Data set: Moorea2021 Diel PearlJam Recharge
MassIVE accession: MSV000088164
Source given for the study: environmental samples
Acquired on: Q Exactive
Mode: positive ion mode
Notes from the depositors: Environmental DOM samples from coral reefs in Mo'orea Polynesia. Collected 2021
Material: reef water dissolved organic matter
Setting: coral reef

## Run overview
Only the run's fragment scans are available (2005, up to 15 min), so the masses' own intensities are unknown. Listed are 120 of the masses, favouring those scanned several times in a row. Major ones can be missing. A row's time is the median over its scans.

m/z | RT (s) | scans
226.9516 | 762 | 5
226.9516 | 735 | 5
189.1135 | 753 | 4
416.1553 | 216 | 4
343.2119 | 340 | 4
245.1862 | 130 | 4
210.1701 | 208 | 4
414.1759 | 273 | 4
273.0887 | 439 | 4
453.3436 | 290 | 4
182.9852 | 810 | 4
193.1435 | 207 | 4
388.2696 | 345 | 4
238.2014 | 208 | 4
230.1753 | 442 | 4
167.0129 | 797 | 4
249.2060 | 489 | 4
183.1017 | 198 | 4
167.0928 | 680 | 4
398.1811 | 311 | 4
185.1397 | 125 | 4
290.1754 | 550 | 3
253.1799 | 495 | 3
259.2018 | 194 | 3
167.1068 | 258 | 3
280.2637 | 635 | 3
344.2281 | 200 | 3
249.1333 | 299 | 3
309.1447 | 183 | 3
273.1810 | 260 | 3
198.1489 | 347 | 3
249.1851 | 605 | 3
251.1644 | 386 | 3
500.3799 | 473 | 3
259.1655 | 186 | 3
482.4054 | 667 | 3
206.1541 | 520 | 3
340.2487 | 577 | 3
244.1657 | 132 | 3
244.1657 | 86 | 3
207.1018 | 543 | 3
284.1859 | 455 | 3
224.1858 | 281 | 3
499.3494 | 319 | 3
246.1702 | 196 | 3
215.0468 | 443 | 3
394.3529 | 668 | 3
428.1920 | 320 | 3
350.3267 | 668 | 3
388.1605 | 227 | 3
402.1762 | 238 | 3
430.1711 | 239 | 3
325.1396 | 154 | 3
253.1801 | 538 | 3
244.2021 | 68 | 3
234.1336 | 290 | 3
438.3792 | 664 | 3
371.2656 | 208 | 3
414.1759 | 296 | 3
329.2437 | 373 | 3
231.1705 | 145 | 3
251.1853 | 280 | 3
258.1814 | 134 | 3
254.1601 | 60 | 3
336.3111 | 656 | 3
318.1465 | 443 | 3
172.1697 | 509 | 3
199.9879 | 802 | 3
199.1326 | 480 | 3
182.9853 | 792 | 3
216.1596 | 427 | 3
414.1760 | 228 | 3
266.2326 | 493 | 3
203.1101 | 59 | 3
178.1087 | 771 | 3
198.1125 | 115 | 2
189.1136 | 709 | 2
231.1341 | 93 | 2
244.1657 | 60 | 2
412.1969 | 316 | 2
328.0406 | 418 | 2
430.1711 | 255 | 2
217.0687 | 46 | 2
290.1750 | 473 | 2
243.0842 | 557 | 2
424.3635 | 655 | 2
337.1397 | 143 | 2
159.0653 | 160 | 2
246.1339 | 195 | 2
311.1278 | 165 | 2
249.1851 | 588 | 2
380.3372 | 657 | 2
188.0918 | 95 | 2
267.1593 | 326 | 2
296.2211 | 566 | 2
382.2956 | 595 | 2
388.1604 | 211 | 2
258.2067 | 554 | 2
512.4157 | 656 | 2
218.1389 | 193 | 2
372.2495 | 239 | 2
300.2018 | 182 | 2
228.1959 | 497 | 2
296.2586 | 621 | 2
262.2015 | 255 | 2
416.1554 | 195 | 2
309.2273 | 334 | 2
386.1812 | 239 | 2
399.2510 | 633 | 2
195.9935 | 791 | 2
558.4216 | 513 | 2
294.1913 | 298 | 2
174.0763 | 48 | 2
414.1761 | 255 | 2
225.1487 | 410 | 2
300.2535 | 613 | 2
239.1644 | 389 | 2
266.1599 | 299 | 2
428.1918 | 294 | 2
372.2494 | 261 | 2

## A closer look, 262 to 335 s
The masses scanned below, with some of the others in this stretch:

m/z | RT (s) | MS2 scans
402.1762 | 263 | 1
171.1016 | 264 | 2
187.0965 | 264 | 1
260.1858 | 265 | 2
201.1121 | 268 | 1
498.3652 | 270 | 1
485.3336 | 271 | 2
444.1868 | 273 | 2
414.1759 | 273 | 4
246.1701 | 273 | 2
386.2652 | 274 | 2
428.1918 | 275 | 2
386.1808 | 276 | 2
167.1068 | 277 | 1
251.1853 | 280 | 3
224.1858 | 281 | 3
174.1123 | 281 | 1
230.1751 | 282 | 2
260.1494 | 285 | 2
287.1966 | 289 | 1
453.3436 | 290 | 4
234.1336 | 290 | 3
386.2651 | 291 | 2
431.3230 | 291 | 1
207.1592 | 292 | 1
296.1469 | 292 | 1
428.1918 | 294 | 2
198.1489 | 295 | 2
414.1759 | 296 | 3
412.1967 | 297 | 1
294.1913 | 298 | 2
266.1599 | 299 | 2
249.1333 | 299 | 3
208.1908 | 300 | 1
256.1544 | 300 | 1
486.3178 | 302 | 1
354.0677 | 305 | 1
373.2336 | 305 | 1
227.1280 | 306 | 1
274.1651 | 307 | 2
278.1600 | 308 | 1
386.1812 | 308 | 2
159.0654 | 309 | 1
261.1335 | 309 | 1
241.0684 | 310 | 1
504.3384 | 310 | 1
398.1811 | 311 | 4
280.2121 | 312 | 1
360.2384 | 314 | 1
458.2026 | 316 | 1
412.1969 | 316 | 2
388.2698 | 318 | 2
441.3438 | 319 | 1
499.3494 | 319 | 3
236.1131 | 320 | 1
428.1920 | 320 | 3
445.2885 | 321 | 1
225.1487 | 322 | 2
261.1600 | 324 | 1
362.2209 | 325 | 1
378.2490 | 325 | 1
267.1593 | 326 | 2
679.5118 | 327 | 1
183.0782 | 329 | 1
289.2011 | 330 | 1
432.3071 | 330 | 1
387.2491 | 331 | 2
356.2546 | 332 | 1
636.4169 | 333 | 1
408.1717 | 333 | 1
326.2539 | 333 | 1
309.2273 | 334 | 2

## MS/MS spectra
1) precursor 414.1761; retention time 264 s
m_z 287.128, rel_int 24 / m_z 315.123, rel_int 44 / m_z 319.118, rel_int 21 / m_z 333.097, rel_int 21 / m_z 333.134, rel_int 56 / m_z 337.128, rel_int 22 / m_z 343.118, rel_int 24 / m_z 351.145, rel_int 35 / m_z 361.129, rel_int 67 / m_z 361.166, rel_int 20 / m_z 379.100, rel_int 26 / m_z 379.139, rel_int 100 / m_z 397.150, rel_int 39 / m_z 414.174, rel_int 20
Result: Ion C19H28NO9+, likely [M+NH4]+ of C19H24O9; structure open.
Peak assignments:
  m/z 287.128 C17H19O4+
  m/z 315.123 C18H19O5+
  m/z 319.118 C17H19O6+
  m/z 333.097 C17H17O7+
  m/z 333.134 C18H21O6+
  m/z 337.128 C17H21O7+
  m/z 343.118 C19H19O6+
  m/z 351.145 C18H23O7+
  m/z 361.129 C19H21O7+
  m/z 379.139 C19H23O8+
  m/z 397.150 C19H25O9+
  m/z 414.174 C19H28NO9+ precursor

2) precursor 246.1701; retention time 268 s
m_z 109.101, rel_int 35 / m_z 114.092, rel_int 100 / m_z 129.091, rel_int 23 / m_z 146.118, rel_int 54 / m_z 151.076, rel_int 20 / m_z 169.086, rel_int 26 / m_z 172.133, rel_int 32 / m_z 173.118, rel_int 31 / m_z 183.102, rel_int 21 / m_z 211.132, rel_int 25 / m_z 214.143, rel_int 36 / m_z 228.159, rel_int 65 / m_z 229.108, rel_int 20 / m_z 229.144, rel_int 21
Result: Composition C12H24NO4+; not identified further.
Peak assignments:
  m/z 109.101 C8H13+
  m/z 114.092 C6H12NO+
  m/z 129.091 C7H13O2+
  m/z 146.118 C7H16NO2+
  m/z 151.076 C9H11O2+
  m/z 169.086 C9H13O3+
  m/z 172.133 C9H18NO2+
  m/z 173.118 C9H17O3+
  m/z 183.102 C10H15O3+
  m/z 211.132 C12H19O3+
  m/z 214.143 C11H20NO3+
  m/z 228.159 C12H22NO3+
  m/z 229.144 C12H21O4+

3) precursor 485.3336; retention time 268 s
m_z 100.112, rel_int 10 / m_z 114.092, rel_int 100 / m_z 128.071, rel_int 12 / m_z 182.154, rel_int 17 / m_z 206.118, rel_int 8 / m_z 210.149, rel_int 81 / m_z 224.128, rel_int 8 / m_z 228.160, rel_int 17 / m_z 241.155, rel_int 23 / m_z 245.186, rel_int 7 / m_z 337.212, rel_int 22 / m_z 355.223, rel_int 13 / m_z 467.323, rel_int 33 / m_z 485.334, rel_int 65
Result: Ion C24H45N4O6+, likely [M+H]+ of C24H44N4O6; structure open.
Peak assignments:
  m/z 100.112 C6H14N+
  m/z 114.092 C6H12NO+
  m/z 128.071 C6H10NO2+
  m/z 182.154 C11H20NO+
  m/z 206.118 C12H16NO2+
  m/z 210.149 C12H20NO2+
  m/z 224.128 C12H18NO3+
  m/z 228.160 C12H22NO3+
  m/z 241.155 C12H21N2O3+
  m/z 245.186 C12H25N2O3+
  m/z 337.212 C18H29N2O4+
  m/z 355.223 C18H31N2O5+
  m/z 467.323 C24H43N4O5+
  m/z 485.334 C24H45N4O6+ precursor

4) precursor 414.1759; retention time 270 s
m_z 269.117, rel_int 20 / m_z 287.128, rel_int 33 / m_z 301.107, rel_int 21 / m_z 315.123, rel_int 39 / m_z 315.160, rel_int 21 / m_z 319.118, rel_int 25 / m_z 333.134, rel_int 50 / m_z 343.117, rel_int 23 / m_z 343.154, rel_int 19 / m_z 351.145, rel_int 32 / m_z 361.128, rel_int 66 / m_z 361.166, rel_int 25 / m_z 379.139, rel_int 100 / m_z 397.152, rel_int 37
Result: Ion C19H28NO9+, likely [M+NH4]+ of C19H24O9; structure open.
Peak assignments:
  m/z 269.117 C17H17O3+
  m/z 287.128 C17H19O4+
  m/z 301.107 C17H17O5+
  m/z 315.123 C18H19O5+
  m/z 319.118 C17H19O6+
  m/z 333.134 C18H21O6+
  m/z 343.117 C19H19O6+
  m/z 351.145 C18H23O7+
  m/z 361.128 C19H21O7+
  m/z 379.139 C19H23O8+

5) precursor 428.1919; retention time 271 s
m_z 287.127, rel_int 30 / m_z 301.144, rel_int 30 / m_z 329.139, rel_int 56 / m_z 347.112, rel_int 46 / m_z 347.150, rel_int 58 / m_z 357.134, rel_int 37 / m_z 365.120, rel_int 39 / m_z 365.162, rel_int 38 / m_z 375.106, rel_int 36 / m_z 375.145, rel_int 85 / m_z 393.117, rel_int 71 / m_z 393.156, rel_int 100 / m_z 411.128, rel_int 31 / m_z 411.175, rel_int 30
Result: Ion C20H30NO9+, likely [M+NH4]+ of C20H26O9; structure open.
Peak assignments:
  m/z 287.127 C17H19O4+
  m/z 301.144 C18H21O4+
  m/z 329.139 C19H21O5+
  m/z 347.112 C18H19O7+
  m/z 347.150 C19H23O6+
  m/z 357.134 C20H21O6+
  m/z 375.145 C20H23O7+
  m/z 393.156 C20H25O8+

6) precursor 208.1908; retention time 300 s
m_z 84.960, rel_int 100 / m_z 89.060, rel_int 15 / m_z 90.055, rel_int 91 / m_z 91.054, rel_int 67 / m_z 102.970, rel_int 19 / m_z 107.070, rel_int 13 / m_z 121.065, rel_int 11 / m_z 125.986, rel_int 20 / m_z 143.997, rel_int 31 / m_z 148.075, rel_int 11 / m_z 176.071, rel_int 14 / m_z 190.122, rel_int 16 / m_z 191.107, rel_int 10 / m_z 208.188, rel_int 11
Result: Tentative composition C10H26NO3+. This spectrum alone may not be enough to confirm it.

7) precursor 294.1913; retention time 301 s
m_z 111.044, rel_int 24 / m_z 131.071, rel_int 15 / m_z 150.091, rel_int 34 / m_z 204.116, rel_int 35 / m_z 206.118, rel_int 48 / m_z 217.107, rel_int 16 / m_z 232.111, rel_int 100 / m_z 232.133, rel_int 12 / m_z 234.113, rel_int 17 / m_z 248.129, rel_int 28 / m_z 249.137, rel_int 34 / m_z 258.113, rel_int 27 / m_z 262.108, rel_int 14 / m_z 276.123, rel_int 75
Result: Tentative composition C13H28NO6+. This scan alone may not settle the call.

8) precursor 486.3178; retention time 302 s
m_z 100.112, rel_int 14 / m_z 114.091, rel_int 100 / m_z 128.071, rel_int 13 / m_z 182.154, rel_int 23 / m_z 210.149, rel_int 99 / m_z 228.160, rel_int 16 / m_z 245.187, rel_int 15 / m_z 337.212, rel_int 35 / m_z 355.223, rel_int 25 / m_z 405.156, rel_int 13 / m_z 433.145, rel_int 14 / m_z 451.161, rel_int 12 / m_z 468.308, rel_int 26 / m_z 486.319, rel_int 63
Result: [M+H]+ of C24H43N3O7; a weak lead is O=C(O)CCCCCNC(=O)CCCCCNC(=O)CCCCCNC(=O)CCCCC(=O)O or something close to it. Class: Carboxylic acids and derivatives.
Peak assignments:
  m/z 100.112 C6H14N+
  m/z 114.091 C6H12NO+
  m/z 128.071 C6H10NO2+
  m/z 182.154 C11H20NO+
  m/z 210.149 C12H20NO2+
  m/z 228.160 C12H22NO3+
  m/z 245.187 C12H25N2O3+
  m/z 337.212 C18H29N2O4+
  m/z 355.223 C18H31N2O5+
  m/z 468.308 C24H42N3O6+
  m/z 486.319 C24H44N3O7+ precursor
Chance of each structure for C24H43N3O7 [M+H]+:
  O=C(O)CCCCCNC(=O)CCCCCNC(=O)CCCCCNC(=O)CCCCC(=O)O 17%
  not listed 83%

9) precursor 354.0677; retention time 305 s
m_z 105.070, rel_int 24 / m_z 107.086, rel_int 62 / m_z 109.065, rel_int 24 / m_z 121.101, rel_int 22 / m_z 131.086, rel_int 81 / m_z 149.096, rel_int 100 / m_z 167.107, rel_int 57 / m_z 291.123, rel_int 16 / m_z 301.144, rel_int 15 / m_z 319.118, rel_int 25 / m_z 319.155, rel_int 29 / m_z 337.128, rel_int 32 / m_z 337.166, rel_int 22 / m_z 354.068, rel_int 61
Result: Low-mass fragments fit 149.096 C10H13O+, 131.086 C10H11+, 121.101 C9H13+, 109.065 C7H9O+, 107.086 C8H11+, 105.070 C8H9+. Ranked ion formulas (unconfirmed): C15H17ClN3O3S+ 0.40.

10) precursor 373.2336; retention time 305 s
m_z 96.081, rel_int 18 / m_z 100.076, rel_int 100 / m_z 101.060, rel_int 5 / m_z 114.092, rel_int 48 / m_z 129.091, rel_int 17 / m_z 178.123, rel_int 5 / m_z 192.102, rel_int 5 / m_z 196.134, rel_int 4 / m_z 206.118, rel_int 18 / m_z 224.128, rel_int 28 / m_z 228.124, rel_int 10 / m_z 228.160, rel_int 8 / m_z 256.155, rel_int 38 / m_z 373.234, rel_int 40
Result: [M+H]+ of C18H32N2O6; a weak lead is O=C(O)CCCCNC(=O)CCCCCCC(=O)NCCCCC(=O)O or something close to it.
Peak assignments:
  m/z 96.081 C6H10N+
  m/z 100.076 C5H10NO+
  m/z 101.060 C5H9O2+
  m/z 114.092 C6H12NO+
  m/z 129.091 C7H13O2+
  m/z 178.123 C11H16NO+
  m/z 192.102 C11H14NO2+
  m/z 224.128 C12H18NO3+
  m/z 228.124 C11H18NO4+
  m/z 228.160 C12H22NO3+
  m/z 256.155 C13H22NO4+
  m/z 373.234 C18H33N2O6+ precursor

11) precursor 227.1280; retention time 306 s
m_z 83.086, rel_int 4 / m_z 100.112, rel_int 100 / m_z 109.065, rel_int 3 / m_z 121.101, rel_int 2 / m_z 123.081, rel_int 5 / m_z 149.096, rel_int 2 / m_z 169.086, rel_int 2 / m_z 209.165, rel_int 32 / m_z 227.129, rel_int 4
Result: Ion C12H19O4+, likely [M+H]+ of C12H18O4; structure open. Some main peaks are unassigned, so the spectrum may be mixed.

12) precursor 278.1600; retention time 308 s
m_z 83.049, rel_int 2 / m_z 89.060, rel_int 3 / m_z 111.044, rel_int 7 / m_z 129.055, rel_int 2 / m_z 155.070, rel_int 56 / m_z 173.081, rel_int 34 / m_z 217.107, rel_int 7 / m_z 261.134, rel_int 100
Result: [M+NH4]+ of C12H20O6; best candidate, uncertain: 1,4,7,10-tetraoxacyclohexadecane-11,16-dione, O=C1CCCCC(=O)OCCOCCOCCO1.
Peak assignments:
  m/z 111.044 C6H7O2+
  m/z 173.081 C8H13O4+
  m/z 217.107 C10H17O5+
  m/z 261.134 C12H21O6+
Chance of each structure for C12H20O6 [M+NH4]+:
  1,4,7,10-tetraoxacyclohexadecane-11,16-dione, O=C1CCCCC(=O)OCCOCCOCCO1 61%
  not listed 39%

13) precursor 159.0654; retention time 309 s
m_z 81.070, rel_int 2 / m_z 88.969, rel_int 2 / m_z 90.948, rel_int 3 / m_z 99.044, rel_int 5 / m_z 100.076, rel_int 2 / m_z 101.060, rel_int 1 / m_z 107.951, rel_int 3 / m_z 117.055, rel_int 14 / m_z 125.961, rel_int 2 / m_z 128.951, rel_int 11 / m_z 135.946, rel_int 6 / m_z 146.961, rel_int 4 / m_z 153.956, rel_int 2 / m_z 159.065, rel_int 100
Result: Ion C7H11O4+, likely [M+H]+ of C7H10O4; structure open.

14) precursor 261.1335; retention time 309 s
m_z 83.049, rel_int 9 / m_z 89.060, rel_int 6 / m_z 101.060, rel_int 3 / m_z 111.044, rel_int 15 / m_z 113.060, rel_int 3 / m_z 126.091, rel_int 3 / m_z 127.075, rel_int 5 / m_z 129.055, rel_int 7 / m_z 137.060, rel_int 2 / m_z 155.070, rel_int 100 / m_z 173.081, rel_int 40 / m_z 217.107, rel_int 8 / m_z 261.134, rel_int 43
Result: Appears at about the same time as scan 12, and the two masses fit one molecule, C12H20O6, as [M+NH4]+ there and [M+H]+ here. From this scan alone: Reads as magnesium adduct ion (MgC12H19N3O2+).

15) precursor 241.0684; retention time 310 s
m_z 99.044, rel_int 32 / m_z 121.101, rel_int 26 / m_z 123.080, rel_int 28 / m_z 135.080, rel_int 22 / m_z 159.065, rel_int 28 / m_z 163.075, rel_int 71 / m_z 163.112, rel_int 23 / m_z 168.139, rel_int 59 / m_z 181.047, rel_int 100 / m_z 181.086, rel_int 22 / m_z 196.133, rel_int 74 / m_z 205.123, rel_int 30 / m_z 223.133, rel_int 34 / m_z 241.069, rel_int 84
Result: Tentative composition C9H14NaO6+.
Peak assignments:
  m/z 99.044 C5H7O2+
  m/z 123.080 C8H11O+
  m/z 159.065 C7H11O4+
  m/z 181.047 C7H10NaO4+
  m/z 241.069 C9H14NaO6+ precursor
Chance of each structure for C9H14O6 [M+Na]+:
  triacetin, CC(=O)OCC(COC(C)=O)OC(C)=O 24%
  3-acetyloxy-2-(acetyloxymethyl)-2-methylpropanoic acid, CC(=O)OCC(C)(COC(C)=O)C(=O)O 13%
  not listed 63%

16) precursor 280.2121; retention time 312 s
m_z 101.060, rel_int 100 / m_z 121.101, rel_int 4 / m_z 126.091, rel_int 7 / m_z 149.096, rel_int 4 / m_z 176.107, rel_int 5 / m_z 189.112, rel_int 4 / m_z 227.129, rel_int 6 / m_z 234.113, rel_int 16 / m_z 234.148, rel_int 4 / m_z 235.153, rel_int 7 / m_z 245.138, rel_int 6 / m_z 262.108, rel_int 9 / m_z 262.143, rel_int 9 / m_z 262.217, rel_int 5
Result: Ion C13H30NO5+, likely [M+NH4]+ of C13H26O5; structure open.
Peak assignments:
  m/z 101.060 C5H9O2+
  m/z 121.101 C9H13+
  m/z 149.096 C10H13O+

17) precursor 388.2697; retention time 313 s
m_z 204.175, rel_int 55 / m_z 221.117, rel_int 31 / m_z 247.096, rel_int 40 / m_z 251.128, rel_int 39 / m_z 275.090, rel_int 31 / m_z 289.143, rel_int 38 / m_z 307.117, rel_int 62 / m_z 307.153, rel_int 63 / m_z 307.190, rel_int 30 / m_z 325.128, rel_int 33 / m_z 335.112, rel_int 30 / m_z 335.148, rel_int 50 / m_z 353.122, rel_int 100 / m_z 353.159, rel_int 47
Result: Tentative composition C20H38NO6+. This scan alone may not settle the call. Some main peaks are unassigned, so the spectrum may be mixed.

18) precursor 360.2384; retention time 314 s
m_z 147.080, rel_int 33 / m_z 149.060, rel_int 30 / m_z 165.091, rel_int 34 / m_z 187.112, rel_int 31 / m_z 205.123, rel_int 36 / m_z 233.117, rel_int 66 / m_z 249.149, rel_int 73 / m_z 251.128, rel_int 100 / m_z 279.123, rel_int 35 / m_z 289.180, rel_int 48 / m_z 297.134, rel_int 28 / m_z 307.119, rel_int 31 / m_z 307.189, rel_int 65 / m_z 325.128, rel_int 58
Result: Ion C18H34NO6+, likely [M+NH4]+ of C18H30O6; structure open.

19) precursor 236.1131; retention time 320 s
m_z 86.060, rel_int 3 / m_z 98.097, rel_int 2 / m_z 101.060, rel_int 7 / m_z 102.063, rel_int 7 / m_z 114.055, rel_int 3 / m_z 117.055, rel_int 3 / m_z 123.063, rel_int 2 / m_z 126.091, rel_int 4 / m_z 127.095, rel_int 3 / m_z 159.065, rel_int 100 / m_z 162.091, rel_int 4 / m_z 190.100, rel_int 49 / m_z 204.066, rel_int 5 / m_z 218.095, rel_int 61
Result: Likely triacetin, CC(=O)OCC(COC(C)=O)OC(C)=O (C9H14O6, [M+NH4]+). Some main peaks are unassigned, so the spectrum may be mixed.

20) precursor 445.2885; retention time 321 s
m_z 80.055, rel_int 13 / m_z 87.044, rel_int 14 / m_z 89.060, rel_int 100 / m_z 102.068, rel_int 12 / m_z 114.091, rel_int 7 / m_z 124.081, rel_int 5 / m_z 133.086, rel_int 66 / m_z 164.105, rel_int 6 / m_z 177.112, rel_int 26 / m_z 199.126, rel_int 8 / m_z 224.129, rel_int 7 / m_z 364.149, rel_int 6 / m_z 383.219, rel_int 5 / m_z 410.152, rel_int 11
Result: Low-mass fragments fit 133.086 C6H13O3+, 89.060 C4H9O2+, 87.044 C4H7O2+.

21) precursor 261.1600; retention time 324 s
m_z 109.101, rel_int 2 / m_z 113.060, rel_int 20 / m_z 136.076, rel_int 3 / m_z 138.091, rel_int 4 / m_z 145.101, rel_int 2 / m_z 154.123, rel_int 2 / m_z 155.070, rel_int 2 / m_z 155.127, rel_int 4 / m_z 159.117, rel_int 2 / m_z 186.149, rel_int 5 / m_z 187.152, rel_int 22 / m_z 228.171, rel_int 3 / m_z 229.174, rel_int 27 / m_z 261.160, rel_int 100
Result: Tentative composition C15H21N2O2+. This spectrum alone may not be enough to confirm it.

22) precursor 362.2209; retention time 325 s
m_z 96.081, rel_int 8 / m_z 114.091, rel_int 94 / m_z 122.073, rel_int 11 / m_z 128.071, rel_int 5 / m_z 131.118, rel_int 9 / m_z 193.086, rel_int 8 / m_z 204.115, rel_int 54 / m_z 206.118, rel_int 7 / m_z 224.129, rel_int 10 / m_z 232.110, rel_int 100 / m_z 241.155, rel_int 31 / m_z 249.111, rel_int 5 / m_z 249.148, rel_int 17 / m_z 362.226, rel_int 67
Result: Low-mass fragments fit 131.118 C6H15N2O+, 128.071 C6H10NO2+, 114.091 C6H12NO+, 96.081 C6H10N+. Ranked ion formulas (unconfirmed): C17H33ClN3O3+ 0.08.

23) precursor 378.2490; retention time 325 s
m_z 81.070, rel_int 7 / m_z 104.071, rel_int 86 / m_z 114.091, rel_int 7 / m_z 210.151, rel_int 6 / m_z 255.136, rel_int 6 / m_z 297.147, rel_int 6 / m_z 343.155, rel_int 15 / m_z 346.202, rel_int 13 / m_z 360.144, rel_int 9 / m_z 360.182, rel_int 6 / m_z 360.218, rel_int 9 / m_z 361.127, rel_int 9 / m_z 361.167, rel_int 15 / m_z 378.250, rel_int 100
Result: Tentative composition C18H36NO7+. Another ion of the same compound would help confirm this.
Peak assignments:
  m/z 81.070 C6H9+
  m/z 104.071 C4H10NO2+
  m/z 114.091 C6H12NO+
  m/z 378.250 C18H36NO7+ precursor

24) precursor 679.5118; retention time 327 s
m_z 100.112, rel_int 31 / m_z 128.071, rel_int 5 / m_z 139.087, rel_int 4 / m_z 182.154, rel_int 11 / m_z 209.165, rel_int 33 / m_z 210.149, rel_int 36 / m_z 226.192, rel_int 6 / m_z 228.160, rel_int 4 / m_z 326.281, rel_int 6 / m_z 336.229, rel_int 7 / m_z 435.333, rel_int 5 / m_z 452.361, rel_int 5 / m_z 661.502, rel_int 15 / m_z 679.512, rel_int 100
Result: [M+H]+ of C36H66N6O6; a weak lead is O=C1CCCCC(=O)NCCCCCCNC(=O)CCCCC(=O)NCCCCCCNC(=O)CCCCC(=O)NCCCCCCN1 or something close to it. Class: Lactams.
Peak assignments:
  m/z 100.112 C6H14N+
  m/z 128.071 C6H10NO2+
  m/z 139.087 C7H11N2O+
  m/z 182.154 C11H20NO+
  m/z 209.165 C12H21N2O+
  m/z 210.149 C12H20NO2+
  m/z 226.192 C12H24N3O+
  m/z 228.160 C12H22NO3+
  m/z 326.281 C18H36N3O2+
  m/z 336.229 C18H30N3O3+
  m/z 435.333 C24H43N4O3+
  m/z 452.361 C24H46N5O3+
  m/z 661.502 C36H65N6O5+
  m/z 679.512 C36H67N6O6+ precursor
Chance of each structure for C36H66N6O6 [M+H]+:
  O=C1CCCCC(=O)NCCCCCCNC(=O)CCCCC(=O)NCCCCCCNC(=O)CCCCC(=O)NCCCCCCN1 35%
  not listed 65%

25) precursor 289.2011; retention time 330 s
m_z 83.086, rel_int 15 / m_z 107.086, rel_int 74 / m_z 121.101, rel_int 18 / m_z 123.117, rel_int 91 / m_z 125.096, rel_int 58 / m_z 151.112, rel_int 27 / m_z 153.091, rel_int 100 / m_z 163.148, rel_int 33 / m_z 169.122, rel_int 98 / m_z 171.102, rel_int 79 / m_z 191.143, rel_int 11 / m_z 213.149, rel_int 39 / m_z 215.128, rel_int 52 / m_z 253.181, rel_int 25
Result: Ion C15H29O5+, likely [M+H]+ of C15H28O5; structure open.
Peak assignments:
  m/z 83.086 C6H11+
  m/z 107.086 C8H11+
  m/z 121.101 C9H13+
  m/z 123.117 C9H15+
  m/z 125.096 C8H13O+
  m/z 151.112 C10H15O+
  m/z 153.091 C9H13O2+
  m/z 163.148 C12H19+
  m/z 169.122 C10H17O2+
  m/z 171.102 C9H15O3+
  m/z 191.143 C13H19O+
  m/z 213.149 C12H21O3+
  m/z 215.128 C11H19O4+

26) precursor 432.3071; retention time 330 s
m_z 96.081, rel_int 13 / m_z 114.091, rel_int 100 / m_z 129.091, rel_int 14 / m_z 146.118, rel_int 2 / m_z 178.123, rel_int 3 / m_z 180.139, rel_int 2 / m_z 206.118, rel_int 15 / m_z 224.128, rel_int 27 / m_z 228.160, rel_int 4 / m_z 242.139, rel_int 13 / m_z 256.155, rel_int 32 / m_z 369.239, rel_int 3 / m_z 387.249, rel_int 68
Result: Ion C21H42N3O6+, likely [M+NH4]+ of C21H38N2O6; structure open.
Peak assignments:
  m/z 96.081 C6H10N+
  m/z 114.091 C6H12NO+
  m/z 129.091 C7H13O2+
  m/z 206.118 C12H16NO2+
  m/z 224.128 C12H18NO3+
  m/z 242.139 C12H20NO4+
  m/z 256.155 C13H22NO4+
  m/z 387.249 C19H35N2O6+

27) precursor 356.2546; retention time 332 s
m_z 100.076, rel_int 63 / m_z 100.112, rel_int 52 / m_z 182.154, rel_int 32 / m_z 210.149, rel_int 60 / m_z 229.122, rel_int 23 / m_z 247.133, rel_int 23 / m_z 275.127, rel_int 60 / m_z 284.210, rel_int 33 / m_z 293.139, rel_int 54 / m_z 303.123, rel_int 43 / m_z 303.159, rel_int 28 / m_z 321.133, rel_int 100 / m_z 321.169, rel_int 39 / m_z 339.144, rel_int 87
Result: Low-mass fragments fit 100.112 C6H14N+, 100.076 C5H10NO+.

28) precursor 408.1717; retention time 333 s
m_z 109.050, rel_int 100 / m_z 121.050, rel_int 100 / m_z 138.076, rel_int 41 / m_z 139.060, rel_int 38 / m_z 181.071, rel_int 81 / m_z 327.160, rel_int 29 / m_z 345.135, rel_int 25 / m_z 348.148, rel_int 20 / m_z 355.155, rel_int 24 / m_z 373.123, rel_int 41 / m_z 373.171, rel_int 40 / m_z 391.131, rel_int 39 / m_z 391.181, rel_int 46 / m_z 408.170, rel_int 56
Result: Low-mass fragments fit 121.050 C4H9O4+, 109.050 C3H9O4+.

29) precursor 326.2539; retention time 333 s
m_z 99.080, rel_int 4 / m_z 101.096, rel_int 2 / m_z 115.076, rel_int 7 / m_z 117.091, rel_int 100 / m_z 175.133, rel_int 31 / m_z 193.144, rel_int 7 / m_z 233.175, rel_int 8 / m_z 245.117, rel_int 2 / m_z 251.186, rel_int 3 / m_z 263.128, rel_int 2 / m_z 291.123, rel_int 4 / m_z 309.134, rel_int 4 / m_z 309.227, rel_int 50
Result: [M+NH4]+ of C15H32O6; a weak lead is PPG (5), CC(O)COC(C)COC(C)COC(C)COC(C)CO or something close to it. Class: Organooxygen compounds.
Peak assignments:
  m/z 99.080 C6H11O+
  m/z 115.076 C6H11O2+
  m/z 117.091 C6H13O2+
  m/z 175.133 C9H19O3+
  m/z 193.144 C9H21O4+
  m/z 233.175 C12H25O4+
  m/z 309.227 C15H33O6+
Chance of each structure for C15H32O6 [M+NH4]+:
  PPG (5), CC(O)COC(C)COC(C)COC(C)COC(C)CO 33%
  OCCCOCCCOCCCOCCCOCCCO 22%
  CC(O)COCC(C)OCC(C)OCC(C)OCC(C)O (in silico) 6%
  CC(O)COC(C)COCC(C)OCC(C)OCC(C)O 4%
  CC(O)COCC(C)OC(C)COCC(C)OC(C)CO 3%
  not listed 32%

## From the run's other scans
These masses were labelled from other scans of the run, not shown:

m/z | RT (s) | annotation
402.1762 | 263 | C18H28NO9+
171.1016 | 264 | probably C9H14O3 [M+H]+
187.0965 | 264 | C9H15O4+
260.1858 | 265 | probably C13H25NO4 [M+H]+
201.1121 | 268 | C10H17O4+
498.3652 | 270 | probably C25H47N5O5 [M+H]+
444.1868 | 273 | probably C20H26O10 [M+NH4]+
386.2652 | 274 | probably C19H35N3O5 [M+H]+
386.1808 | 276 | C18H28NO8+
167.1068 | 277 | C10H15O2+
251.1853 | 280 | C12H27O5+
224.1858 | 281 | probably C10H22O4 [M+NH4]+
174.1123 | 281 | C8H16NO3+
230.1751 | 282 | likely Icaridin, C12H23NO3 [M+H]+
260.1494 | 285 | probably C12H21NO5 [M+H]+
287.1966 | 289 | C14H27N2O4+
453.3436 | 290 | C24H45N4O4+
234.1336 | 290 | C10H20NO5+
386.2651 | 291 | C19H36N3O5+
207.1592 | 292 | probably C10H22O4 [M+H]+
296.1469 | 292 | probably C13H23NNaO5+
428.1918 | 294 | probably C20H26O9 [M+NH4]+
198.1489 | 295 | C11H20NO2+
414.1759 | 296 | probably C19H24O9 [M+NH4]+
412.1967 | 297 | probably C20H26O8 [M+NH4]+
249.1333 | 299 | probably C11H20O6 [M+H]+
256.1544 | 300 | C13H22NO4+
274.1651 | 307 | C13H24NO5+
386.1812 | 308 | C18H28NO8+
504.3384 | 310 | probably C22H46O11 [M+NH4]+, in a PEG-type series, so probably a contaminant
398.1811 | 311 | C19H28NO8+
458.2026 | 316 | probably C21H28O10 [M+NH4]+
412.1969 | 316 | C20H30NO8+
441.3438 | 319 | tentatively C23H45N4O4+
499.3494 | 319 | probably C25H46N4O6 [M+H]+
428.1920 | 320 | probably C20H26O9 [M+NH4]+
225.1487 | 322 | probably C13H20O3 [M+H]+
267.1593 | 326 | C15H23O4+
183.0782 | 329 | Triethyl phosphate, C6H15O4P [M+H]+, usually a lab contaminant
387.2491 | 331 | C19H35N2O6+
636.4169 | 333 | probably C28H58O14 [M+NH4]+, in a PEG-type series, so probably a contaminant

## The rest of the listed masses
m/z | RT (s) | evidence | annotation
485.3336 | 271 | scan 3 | probably C24H44N4O6 [M+H]+
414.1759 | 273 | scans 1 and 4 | probably C19H24O9 [M+NH4]+
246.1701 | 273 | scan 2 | C12H24NO4+
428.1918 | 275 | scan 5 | probably C20H26O9 [M+NH4]+
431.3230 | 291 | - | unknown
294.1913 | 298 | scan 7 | tentatively C13H28NO6+
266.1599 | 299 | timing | probably [M+NH4]+ of the molecule that gives 249.1333 (C11H20O6)
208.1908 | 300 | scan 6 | tentatively C10H26NO3+
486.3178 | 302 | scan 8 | tentatively O=C(O)CCCCCNC(=O)CCCCCNC(=O)CCCCCNC(=O)CCCCC(=O)O or an isomer, C24H43N3O7 [M+H]+, usually a lab contaminant
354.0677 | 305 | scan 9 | unknown
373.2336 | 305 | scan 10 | tentatively O=C(O)CCCCNC(=O)CCCCCCC(=O)NCCCCC(=O)O or an isomer, C18H32N2O6 [M+H]+, usually a lab contaminant
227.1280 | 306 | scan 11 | probably C12H18O4 [M+H]+ (the spectrum may be mixed)
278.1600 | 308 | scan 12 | tentatively 1,4,7,10-tetraoxacyclohexadecane-11,16-dione, C12H20O6 [M+NH4]+, usually a lab contaminant
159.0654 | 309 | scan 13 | probably C7H10O4 [M+H]+
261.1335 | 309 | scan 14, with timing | probably [M+H]+ of the molecule that gives 278.1600 (tentatively 1,4,7,10-tetraoxacyclohexadecane-11,16-dione), usually a lab contaminant
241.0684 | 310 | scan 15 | tentatively C9H14NaO6+
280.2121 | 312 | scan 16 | probably C13H26O5 [M+NH4]+
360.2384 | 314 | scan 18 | probably C18H30O6 [M+NH4]+
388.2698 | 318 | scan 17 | tentatively C20H38NO6+ (the spectrum may be mixed)
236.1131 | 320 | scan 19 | likely triacetin, C9H14O6 [M+NH4]+ (the spectrum may be mixed)
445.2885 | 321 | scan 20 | unknown
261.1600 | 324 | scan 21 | tentatively C15H21N2O2+
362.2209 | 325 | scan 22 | unknown
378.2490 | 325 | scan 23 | tentatively C18H36NO7+
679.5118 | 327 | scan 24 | tentatively O=C1CCCCC(=O)NCCCCCCNC(=O)CCCCC(=O)NCCCCCCNC(=O)CCCCC(=O)NCCCCCCN1 or an isomer, C36H66N6O6 [M+H]+, usually a lab contaminant
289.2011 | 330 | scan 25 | probably C15H28O5 [M+H]+
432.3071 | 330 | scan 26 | probably C21H38N2O6 [M+NH4]+
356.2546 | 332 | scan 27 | unknown
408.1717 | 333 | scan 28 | unknown
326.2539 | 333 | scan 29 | tentatively PPG (5) or an isomer, C15H32O6 [M+NH4]+, usually a lab contaminant
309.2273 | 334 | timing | probably [M+H]+ of the molecule that gives 326.2539 (tentatively PPG (5) or an isomer), usually a lab contaminant

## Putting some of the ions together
- At 299 s, 2 masses probably come from one molecule, C11H20O6: 249.1333 [M+H]+ and 266.1599 [M+NH4]+.
- At 308 s, 2 masses probably come from one molecule, tentatively 1,4,7,10-tetraoxacyclohexadecane-11,16-dione (C12H20O6), usually a lab contaminant: 278.1600 [M+NH4]+ and 261.1335 [M+H]+.
- At 333 s, 2 masses probably come from one molecule, tentatively PPG (5) or an isomer (C15H32O6), usually a lab contaminant: 326.2539 [M+NH4]+ and 309.2273 [M+H]+.